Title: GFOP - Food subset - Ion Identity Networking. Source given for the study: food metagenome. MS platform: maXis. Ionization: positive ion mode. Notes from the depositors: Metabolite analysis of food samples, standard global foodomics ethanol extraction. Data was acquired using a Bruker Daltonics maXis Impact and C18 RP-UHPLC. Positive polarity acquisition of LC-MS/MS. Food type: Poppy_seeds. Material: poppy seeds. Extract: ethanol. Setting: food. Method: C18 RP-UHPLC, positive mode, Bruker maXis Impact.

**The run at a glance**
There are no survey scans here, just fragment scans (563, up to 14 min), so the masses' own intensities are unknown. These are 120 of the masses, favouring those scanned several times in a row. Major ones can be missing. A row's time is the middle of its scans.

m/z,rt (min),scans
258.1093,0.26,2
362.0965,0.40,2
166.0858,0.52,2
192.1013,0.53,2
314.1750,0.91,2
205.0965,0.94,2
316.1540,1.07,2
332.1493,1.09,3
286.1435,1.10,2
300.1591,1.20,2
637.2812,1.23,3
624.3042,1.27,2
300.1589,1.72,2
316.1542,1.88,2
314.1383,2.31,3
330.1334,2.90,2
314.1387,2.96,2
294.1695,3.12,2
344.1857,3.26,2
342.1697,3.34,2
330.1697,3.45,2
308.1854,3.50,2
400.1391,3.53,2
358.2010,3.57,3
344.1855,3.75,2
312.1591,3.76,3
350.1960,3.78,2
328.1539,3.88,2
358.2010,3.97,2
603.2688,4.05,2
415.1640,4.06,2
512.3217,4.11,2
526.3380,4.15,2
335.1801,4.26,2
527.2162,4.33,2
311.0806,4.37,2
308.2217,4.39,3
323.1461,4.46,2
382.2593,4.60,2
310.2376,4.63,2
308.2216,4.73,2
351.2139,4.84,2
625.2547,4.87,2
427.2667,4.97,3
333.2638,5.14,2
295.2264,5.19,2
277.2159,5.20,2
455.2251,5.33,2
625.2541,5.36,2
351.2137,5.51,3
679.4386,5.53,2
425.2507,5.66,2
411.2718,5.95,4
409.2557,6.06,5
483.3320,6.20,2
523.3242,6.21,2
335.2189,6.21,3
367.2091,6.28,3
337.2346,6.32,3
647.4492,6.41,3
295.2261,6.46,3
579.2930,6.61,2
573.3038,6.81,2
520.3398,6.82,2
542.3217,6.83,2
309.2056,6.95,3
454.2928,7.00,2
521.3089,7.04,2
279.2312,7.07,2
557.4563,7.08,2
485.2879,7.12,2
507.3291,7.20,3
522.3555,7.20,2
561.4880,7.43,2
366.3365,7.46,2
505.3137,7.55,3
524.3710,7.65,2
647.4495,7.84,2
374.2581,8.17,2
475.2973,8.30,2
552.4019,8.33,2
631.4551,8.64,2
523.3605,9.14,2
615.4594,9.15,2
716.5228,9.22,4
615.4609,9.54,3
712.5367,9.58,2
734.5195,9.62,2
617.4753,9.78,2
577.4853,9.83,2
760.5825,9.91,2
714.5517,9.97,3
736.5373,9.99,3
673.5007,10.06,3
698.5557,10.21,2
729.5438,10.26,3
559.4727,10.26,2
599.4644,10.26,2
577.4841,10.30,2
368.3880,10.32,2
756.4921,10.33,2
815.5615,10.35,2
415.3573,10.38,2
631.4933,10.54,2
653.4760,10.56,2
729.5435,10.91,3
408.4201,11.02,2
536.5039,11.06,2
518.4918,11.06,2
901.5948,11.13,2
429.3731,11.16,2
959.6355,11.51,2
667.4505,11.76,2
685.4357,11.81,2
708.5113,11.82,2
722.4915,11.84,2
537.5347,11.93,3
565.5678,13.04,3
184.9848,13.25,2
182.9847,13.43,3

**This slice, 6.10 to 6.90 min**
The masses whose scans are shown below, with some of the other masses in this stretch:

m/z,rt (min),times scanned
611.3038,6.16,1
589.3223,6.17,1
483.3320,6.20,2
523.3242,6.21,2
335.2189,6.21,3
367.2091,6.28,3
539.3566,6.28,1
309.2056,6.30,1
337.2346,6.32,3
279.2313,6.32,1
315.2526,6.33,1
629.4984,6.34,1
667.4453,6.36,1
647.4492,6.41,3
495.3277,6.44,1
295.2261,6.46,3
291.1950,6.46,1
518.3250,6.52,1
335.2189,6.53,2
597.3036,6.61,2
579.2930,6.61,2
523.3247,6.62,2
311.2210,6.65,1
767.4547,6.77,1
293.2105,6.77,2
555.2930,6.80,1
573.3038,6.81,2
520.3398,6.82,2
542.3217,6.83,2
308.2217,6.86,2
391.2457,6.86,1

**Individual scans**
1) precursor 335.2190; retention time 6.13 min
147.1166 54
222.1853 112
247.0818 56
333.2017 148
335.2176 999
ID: C18H32NaO4+; most likely C18H32O4 as [M+Na]+. No structure assigned.

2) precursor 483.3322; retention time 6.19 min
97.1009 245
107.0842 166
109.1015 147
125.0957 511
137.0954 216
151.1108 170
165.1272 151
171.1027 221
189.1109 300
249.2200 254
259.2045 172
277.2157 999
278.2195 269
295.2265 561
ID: Best ion formula, uncertain: C27H47O7+. This spectrum alone may not be enough to confirm it. (p = 0.53).
Fragment ions:
m/z 97.1009 C7H13+
m/z 109.1015 C8H13+
m/z 125.0957 C8H13O+
m/z 137.0954 C9H13O+
m/z 151.1108 C10H15O+
m/z 165.1272 C11H17O+
m/z 189.1109 C9H17O4+
m/z 249.2200 C17H29O+
m/z 259.2045 C18H27O+
m/z 277.2157 C18H29O2+
m/z 295.2265 C18H31O3+

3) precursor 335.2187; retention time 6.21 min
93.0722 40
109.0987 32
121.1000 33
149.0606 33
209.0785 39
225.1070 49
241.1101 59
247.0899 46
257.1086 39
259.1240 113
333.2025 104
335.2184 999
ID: C18H32NaO4+; most likely C18H32O4 as [M+Na]+. No structure assigned.

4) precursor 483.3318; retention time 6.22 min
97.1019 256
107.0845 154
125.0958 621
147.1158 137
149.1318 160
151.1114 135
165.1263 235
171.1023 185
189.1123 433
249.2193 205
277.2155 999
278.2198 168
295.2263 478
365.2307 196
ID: Ranked ion formulas (unconfirmed): C27H47O7+, score 0.67. If right, neutral C27H46O7, [M+H]+. Under C27H47O7+: assigned ions: 365.2307 C21H33O5+, 295.2263 C18H31O3+, 277.2155 C18H29O2+, 249.2193 C17H29O+, 189.1123 C9H17O4+, 165.1263 C11H17O+, 151.1114 C10H15O+, 149.1318 C11H17+, 147.1158 C11H15+, 125.0958 C8H13O+, 107.0845 C8H11+, 97.1019 C7H13+. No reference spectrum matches.

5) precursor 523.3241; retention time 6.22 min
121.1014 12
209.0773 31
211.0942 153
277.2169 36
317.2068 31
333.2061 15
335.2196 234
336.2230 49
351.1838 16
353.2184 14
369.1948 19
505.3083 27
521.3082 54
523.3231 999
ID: C27H48NaO8+; most likely C27H48O8 as [M+Na]+. No structure assigned. (p = 0.80).
Fragment ions:
m/z 121.1014 C9H13+
m/z 209.0773 C9H14NaO4+
m/z 211.0942 C9H16NaO4+
m/z 277.2169 C18H29O2+
m/z 317.2068 C18H30NaO3+
m/z 523.3231 precursor

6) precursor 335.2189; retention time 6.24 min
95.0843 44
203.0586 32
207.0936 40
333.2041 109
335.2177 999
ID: C18H32NaO4+; most likely C18H32O4 as [M+Na]+. No structure assigned.

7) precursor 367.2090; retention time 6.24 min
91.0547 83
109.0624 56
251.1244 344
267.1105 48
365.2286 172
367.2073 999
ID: The ion is C18H32NaO6+. (p = 0.98).
Fragment ions:
m/z 91.0547 C7H7+
m/z 109.0624 C5H10NaO+
m/z 251.1244 C12H20NaO4+
m/z 367.2073 precursor
Candidates for C18H32O6 [M+Na]+, with the chance of each:
0.11 dipropyl 2-methyl-3-(3-oxopropyl)-3-propoxypentanedioate, CCCOC(=O)CC(CCC=O)(OCCC)C(C)C(=O)OCCC
0.06 CCCCC(CC)COC(=O)C=CC(=O)OOOC(C)(C)C(C)C
0.04 CCCCC(CC)COC(=O)C=CC(=O)OOOC(C)(C)CCC
0.79 other

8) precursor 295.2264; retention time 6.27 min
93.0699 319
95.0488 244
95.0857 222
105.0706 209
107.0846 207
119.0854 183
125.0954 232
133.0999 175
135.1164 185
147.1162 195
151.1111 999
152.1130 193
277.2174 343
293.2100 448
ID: C18H31O3+; most likely C18H30O3 as [M+H]+. No structure assigned. (p = 0.93).
Fragment ions:
m/z 93.0699 C7H9+
m/z 95.0488 C6H7O+
m/z 95.0857 C7H11+
m/z 105.0706 C8H9+
m/z 107.0846 C8H11+
m/z 119.0854 C9H11+
m/z 125.0954 C8H13O+
m/z 133.0999 C10H13+
m/z 135.1164 C10H15+
m/z 147.1162 C11H15+
m/z 151.1111 C10H15O+

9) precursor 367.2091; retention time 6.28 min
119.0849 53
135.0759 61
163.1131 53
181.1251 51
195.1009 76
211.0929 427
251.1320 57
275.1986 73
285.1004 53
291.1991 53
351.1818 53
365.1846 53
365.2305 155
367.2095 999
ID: Best ion formula, uncertain: C18H32NaO6+. (p = 0.76).
Fragment ions:
m/z 119.0849 C9H11+
m/z 195.1009 C11H15O3+
m/z 211.0929 C9H16NaO4+
m/z 367.2095 precursor

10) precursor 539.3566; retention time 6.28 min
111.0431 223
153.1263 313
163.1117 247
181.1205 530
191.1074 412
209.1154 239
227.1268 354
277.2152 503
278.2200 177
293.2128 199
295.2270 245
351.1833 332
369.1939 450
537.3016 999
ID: Fragments with one fitting formula: 163.1117 C11H15O+. Formula: undetermined. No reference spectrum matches.

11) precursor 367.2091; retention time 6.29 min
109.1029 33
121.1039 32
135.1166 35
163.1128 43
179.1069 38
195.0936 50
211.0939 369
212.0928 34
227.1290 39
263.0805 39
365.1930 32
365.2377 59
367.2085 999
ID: Best ion formula, uncertain: C18H32NaO6+. This scan alone may not settle the call. (p = 0.74).
Fragment ions:
m/z 135.1166 C10H15+
m/z 179.1069 C11H15O2+
m/z 211.0939 C9H16NaO4+
m/z 367.2085 precursor

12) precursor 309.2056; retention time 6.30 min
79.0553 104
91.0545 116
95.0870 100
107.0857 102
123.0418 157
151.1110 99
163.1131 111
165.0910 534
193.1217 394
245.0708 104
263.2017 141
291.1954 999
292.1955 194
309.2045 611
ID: C18H29O4+; most likely C18H28O4 as [M+H]+. No structure assigned. (p = 0.75).
Fragment ions:
m/z 91.0545 C7H7+
m/z 107.0857 C8H11+
m/z 151.1110 C10H15O+
m/z 165.0910 C10H13O2+
m/z 193.1217 C12H17O2+
m/z 291.1954 C18H27O3+ (loss of H2O)
m/z 309.2045 precursor

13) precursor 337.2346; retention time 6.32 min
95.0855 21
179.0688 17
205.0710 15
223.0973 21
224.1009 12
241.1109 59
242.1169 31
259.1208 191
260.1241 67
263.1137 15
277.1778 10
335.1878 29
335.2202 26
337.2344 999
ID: The ion is C18H34NaO4+. Another ion of the same compound would help confirm this.

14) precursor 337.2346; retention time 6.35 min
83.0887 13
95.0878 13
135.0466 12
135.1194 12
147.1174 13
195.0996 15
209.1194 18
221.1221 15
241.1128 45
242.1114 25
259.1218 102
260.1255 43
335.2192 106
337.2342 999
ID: The ion is C18H34NaO4+. Another ion of the same compound would help confirm this.

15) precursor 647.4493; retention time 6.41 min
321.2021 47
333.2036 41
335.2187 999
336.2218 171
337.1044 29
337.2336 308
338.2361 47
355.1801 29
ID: The ion is C36H64NaO8+. (p = 0.98).
Fragment ions:
m/z 321.2021 C17H30NaO4+
m/z 335.2187 C18H32NaO4+
m/z 337.2336 C18H34NaO4+

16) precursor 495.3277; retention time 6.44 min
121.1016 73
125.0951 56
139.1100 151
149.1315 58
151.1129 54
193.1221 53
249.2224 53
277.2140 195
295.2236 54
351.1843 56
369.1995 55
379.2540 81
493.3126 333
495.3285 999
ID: Fragments with one fitting formula: 149.1315 C11H17+, 121.1016 C9H13+. Formula: undetermined. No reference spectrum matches.

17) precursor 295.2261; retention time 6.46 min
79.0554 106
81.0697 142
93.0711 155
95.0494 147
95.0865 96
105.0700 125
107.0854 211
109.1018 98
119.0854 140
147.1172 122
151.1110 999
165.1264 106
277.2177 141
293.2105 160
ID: The ion is C18H31O3+. (p = 1.00).
Fragment ions:
m/z 81.0697 C6H9+
m/z 95.0494 C6H7O+
m/z 105.0700 C8H9+
m/z 107.0854 C8H11+
m/z 109.1018 C8H13+
m/z 119.0854 C9H11+
m/z 147.1172 C11H15+
m/z 151.1110 C10H15O+
m/z 165.1264 C11H17O+

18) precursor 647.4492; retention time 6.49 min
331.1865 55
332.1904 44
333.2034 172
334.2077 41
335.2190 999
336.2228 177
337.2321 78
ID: Best ion formula, uncertain: C36H64NaO8+. (p = 0.80).
Fragment ions:
m/z 331.1865 C18H28NaO4+

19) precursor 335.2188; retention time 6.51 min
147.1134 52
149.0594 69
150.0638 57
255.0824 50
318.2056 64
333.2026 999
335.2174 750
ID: The ion is C18H32NaO4+.

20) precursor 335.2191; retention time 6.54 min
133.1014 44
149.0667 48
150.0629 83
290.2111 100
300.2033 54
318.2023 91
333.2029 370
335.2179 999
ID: C18H32NaO4+; most likely C18H32O4 as [M+Na]+. No structure assigned.

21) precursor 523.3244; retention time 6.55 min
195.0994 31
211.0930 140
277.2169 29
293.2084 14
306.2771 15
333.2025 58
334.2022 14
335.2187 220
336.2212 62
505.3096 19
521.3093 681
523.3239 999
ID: C27H48NaO8+; most likely C27H48O8 as [M+Na]+. No structure assigned.

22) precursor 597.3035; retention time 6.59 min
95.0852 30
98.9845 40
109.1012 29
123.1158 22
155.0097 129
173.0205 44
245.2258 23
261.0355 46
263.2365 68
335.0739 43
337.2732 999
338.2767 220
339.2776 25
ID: Tentatively the lipid LPI 18:2 (C27H49O12P, [M+H]+). (p = 0.67).
Fragment ions:
m/z 155.0097 C3H8O5P+
m/z 173.0205 C3H10O6P+
m/z 261.0355 C6H14O9P+
m/z 263.2365 C18H31O+
m/z 335.0739 C9H20O11P+
m/z 337.2732 C21H37O3+

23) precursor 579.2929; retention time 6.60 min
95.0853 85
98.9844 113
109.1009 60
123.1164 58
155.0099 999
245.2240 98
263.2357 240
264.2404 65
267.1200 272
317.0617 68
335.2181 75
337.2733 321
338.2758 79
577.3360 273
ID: Best ion formula, uncertain: C27H48O11P+. (p = 0.80). Class: Glycerophospholipids.
Fragment ions:
m/z 95.0853 C7H11+
m/z 98.9844 H4O4P+
m/z 109.1009 C8H13+
m/z 123.1164 C9H15+
m/z 155.0099 C3H8O5P+
m/z 263.2357 C18H31O+
m/z 317.0617 C9H18O10P+
m/z 337.2733 C21H37O3+

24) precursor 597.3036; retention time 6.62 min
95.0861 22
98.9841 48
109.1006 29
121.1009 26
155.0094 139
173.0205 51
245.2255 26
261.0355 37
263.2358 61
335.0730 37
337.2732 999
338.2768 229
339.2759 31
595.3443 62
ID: Tentatively the lipid LPI 18:2 (C27H49O12P, [M+H]+). (p = 0.67).
Fragment ions:
m/z 98.9841 H4O4P+
m/z 155.0094 C3H8O5P+
m/z 173.0205 C3H10O6P+
m/z 263.2358 C18H31O+
m/z 337.2732 C21H37O3+

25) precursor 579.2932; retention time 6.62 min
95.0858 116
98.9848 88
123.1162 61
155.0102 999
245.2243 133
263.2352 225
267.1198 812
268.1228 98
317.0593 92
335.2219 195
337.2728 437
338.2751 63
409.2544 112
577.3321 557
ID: Best ion formula, uncertain: C27H48O11P+. This scan alone may not settle the call. (p = 0.79).
Fragment ions:
m/z 95.0858 C7H11+
m/z 98.9848 H4O4P+
m/z 123.1162 C9H15+
m/z 155.0102 C3H8O5P+
m/z 263.2352 C18H31O+
m/z 335.2219 C20H31O4+
m/z 337.2728 C21H37O3+

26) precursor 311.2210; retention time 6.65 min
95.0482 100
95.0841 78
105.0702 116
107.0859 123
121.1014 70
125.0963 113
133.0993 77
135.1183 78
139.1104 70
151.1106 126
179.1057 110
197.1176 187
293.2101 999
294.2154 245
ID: The ion is C18H31O4+. (p = 1.00).
Fragment ions:
m/z 95.0482 C6H7O+
m/z 105.0702 C8H9+
m/z 107.0859 C8H11+
m/z 121.1014 C9H13+
m/z 125.0963 C8H13O+
m/z 139.1104 C9H15O+
m/z 151.1106 C10H15O+
m/z 179.1057 C11H15O2+
m/z 197.1176 C11H17O3+
m/z 293.2101 C18H29O3+ (loss of H2O)

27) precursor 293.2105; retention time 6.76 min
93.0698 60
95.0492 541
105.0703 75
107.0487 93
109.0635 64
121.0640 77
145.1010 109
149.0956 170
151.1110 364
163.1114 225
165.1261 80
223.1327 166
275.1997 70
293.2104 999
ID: The ion is C18H29O3+. (p = 1.00).
Fragment ions:
m/z 93.0698 C7H9+
m/z 95.0492 C6H7O+
m/z 105.0703 C8H9+
m/z 107.0487 C7H7O+
m/z 121.0640 C8H9O+
m/z 145.1010 C11H13+
m/z 149.0956 C10H13O+
m/z 151.1110 C10H15O+
m/z 163.1114 C11H15O+
m/z 165.1261 C11H17O+
m/z 223.1327 C13H19O3+ (loss of C5H10)
m/z 275.1997 C18H27O2+ (loss of H2O)
m/z 293.2104 precursor

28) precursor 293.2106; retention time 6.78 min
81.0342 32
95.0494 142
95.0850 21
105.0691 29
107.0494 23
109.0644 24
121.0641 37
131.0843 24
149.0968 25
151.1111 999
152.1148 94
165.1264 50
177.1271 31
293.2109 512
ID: The ion is C18H29O3+. (p = 1.00).
Fragment ions:
m/z 95.0494 C6H7O+
m/z 151.1111 C10H15O+
m/z 165.1264 C11H17O+
m/z 293.2109 precursor

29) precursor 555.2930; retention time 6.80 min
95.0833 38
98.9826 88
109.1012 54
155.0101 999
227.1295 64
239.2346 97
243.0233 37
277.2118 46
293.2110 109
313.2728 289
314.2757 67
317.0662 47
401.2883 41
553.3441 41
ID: Probably LPI 16:0, C25H49O12P, as [M+H-H2O]+. (p = 0.70).
Fragment ions:
m/z 109.1012 C8H13+
m/z 155.0101 C3H8O5P+
m/z 293.2110 C18H29O3+
m/z 313.2728 C19H37O3+
m/z 401.2883 C22H41O6+

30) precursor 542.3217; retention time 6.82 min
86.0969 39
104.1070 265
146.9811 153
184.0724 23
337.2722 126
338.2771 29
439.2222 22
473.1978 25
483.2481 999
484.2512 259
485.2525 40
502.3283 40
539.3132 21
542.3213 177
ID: C26H50NNaO7P+; most likely C26H50NO7P as [M+Na]+. No structure assigned. (p = 0.99).
Fragment ions:
m/z 104.1070 C5H14NO+
m/z 146.9811 C2H5NaO4P+
m/z 483.2481 C23H41NaO7P+ (loss of C3H9N)

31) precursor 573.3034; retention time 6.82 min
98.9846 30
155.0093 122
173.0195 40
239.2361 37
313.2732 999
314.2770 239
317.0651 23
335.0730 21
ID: Probably LPI 16:0, C25H49O12P, as [M+H]+. (p = 0.90).
Fragment ions:
m/z 155.0093 C3H8O5P+
m/z 313.2732 C19H37O3+

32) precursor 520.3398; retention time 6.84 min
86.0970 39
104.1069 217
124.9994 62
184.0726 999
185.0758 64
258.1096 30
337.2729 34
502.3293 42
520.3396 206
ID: Appears at about the same time as scan 30, and the two masses fit one molecule, C26H50NO7P, as [M+Na]+ there and [M+H]+ here. [M+H]+ of LPC 18:2, C26H50NO7P (rule-based lipid annotation).
Fragment ions:
m/z 104.1069 C5H14NO+
m/z 124.9994 C2H6O4P+
m/z 184.0726 C5H15NO4P+
m/z 502.3293 C26H49NO6P+ (loss of H2O)
m/z 520.3396 precursor

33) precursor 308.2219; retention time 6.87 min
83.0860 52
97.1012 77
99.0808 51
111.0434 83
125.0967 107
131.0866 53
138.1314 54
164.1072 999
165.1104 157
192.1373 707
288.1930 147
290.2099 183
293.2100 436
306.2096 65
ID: The ion is C18H30NO3+. (p = 1.00).
Fragment ions:
m/z 83.0860 C6H11+
m/z 97.1012 C7H13+
m/z 99.0808 C6H11O+
m/z 111.0434 C6H7O2+
m/z 125.0967 C8H13O+
m/z 164.1072 C10H14NO+
m/z 192.1373 C12H18NO+
m/z 290.2099 C18H28NO2+ (loss of H2O)

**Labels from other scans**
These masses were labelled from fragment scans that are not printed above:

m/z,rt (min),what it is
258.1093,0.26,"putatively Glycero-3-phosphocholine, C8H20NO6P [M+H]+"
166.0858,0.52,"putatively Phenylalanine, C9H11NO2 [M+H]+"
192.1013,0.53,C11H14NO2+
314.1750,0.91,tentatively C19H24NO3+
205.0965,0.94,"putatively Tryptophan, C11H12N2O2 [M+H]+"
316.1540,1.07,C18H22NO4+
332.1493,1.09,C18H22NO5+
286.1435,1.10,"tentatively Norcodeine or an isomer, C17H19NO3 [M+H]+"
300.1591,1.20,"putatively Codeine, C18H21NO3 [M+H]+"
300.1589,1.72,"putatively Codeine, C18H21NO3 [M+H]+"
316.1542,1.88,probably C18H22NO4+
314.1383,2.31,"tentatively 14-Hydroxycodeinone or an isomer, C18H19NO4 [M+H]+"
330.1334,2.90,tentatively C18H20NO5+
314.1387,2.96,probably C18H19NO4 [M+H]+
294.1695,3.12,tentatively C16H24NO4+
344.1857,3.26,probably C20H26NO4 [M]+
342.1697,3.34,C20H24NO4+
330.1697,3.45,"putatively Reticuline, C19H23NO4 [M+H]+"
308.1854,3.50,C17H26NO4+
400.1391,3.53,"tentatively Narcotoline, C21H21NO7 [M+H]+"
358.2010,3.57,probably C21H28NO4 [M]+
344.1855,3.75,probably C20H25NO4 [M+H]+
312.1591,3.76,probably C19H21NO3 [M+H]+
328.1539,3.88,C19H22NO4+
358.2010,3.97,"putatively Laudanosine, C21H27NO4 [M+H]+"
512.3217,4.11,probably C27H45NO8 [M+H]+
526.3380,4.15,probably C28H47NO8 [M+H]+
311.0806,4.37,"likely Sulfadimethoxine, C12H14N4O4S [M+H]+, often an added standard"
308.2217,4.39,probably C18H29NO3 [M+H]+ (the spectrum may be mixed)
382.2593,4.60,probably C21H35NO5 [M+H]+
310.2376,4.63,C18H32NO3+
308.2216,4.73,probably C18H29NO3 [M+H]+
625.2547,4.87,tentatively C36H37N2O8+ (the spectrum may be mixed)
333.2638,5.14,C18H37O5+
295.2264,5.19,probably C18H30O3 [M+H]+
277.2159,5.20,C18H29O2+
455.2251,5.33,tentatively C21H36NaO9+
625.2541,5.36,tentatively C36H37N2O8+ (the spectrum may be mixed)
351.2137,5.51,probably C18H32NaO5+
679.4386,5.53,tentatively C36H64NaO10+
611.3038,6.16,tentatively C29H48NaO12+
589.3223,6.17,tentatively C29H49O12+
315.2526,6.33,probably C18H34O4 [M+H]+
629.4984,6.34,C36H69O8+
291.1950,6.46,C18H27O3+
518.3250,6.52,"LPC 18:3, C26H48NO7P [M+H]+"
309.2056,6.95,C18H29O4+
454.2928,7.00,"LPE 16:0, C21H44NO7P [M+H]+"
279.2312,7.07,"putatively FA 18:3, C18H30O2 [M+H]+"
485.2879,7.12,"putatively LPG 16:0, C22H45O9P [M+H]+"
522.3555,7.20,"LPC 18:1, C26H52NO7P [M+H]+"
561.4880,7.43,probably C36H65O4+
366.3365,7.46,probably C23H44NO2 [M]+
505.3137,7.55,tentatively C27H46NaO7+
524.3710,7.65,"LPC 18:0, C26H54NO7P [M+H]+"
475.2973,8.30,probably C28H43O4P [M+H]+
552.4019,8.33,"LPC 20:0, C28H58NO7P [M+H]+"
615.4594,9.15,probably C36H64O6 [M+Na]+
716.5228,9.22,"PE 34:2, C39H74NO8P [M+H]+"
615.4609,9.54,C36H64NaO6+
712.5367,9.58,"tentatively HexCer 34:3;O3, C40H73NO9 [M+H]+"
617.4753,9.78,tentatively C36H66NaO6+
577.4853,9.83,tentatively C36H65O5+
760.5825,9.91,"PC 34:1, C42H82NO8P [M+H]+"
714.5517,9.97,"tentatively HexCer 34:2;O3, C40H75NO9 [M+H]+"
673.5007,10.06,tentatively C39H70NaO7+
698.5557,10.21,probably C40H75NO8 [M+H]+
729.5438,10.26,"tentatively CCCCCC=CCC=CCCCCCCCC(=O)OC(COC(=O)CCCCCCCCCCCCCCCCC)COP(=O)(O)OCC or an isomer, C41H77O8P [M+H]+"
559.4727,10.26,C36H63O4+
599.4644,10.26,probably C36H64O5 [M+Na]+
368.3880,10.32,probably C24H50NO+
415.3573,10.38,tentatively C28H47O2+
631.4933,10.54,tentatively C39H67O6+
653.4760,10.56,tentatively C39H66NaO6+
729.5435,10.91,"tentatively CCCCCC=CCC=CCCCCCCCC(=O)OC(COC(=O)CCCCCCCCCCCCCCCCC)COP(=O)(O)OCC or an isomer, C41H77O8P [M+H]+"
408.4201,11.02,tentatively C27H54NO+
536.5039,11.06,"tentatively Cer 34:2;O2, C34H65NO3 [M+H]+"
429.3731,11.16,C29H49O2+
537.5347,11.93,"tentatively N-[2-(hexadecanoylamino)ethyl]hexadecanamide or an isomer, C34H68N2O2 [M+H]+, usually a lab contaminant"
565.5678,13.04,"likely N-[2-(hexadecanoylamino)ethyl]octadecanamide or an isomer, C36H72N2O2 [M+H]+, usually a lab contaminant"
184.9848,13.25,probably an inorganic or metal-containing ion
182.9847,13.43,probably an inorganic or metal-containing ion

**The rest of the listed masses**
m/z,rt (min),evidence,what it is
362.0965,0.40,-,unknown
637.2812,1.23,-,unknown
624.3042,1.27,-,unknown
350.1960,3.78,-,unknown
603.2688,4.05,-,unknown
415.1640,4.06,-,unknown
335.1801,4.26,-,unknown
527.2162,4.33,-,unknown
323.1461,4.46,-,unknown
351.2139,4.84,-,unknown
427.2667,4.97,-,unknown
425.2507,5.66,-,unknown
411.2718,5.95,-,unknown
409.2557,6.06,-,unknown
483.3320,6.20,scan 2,tentatively C27H47O7+
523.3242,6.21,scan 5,probably C27H48O8 [M+Na]+
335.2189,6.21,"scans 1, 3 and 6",probably C18H32O4 [M+Na]+
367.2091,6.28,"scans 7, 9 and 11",C18H32NaO6+
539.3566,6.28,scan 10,unknown
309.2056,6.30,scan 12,probably C18H28O4 [M+H]+
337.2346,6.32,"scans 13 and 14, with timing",probably [M+Na]+ of the molecule that gives 315.2526 (C18H34O4)
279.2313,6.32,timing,probably [M+H-2H2O]+ of the molecule that gives 315.2526 (C18H34O4)
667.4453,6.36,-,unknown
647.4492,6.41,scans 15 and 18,C36H64NaO8+
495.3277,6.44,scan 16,unknown
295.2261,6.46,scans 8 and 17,probably C18H30O3 [M+H]+
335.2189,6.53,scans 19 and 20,probably C18H32O4 [M+Na]+
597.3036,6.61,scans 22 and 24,"tentatively LPI 18:2, C27H49O12P [M+H]+"
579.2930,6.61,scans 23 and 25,tentatively C27H48O11P+
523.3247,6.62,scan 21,probably C27H48O8 [M+Na]+
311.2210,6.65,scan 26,C18H31O4+
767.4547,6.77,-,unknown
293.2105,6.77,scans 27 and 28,C18H29O3+
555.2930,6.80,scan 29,"likely LPI 16:0, C25H49O12P [M+H-H2O]+"
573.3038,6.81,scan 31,"likely LPI 16:0, C25H49O12P [M+H]+"
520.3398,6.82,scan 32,"LPC 18:2, C26H50NO7P [M+H]+"
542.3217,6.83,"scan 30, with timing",probably [M+Na]+ of the molecule that gives 520.3398 (LPC 18:2)
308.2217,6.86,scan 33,C18H30NO3+
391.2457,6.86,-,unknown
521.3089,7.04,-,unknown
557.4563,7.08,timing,probably [2M+H]+ of the molecule that gives 279.2312 (putatively FA 18:3)
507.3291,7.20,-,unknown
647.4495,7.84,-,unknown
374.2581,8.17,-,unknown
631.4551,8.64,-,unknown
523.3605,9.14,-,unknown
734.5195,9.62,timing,probably [M+Na]+ of the molecule that gives 712.5367 (tentatively HexCer 34:3;O3)
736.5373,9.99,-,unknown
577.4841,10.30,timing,probably [M+H]+ of the molecule that gives 599.4644 (C36H64O5)
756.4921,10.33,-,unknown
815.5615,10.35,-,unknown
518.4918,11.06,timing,probably [M+H-H2O]+ of the molecule that gives 536.5039 (tentatively Cer 34:2;O2)
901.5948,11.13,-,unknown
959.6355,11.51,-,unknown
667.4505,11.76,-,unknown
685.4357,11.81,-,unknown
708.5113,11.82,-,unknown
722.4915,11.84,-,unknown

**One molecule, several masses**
- At 6.33 min, 3 masses probably come from one molecule, C18H34O4: 315.2526 [M+H]+, 337.2346 [M+Na]+ and 279.2313 [M+H-2H2O]+.
- At 6.82 min, 2 masses probably come from one molecule, LPC 18:2 (C26H50NO7P): 520.3398 [M+H]+ and 542.3217 [M+Na]+.
- At 7.07 min, 2 masses probably come from one molecule, putatively FA 18:3 (C18H30O2): 279.2312 [M+H]+ and 557.4563 [2M+H]+.
- At 9.58 min, 2 masses probably come from one molecule, tentatively HexCer 34:3;O3 (C40H73NO9): 712.5367 [M+H]+ and 734.5195 [M+Na]+.
- At 10.26 min, 2 masses probably come from one molecule, C36H64O5: 599.4644 [M+Na]+ and 577.4841 [M+H]+.
- At 11.06 min, 2 masses probably come from one molecule, tentatively Cer 34:2;O2 (C34H65NO3): 536.5039 [M+H]+ and 518.4918 [M+H-H2O]+.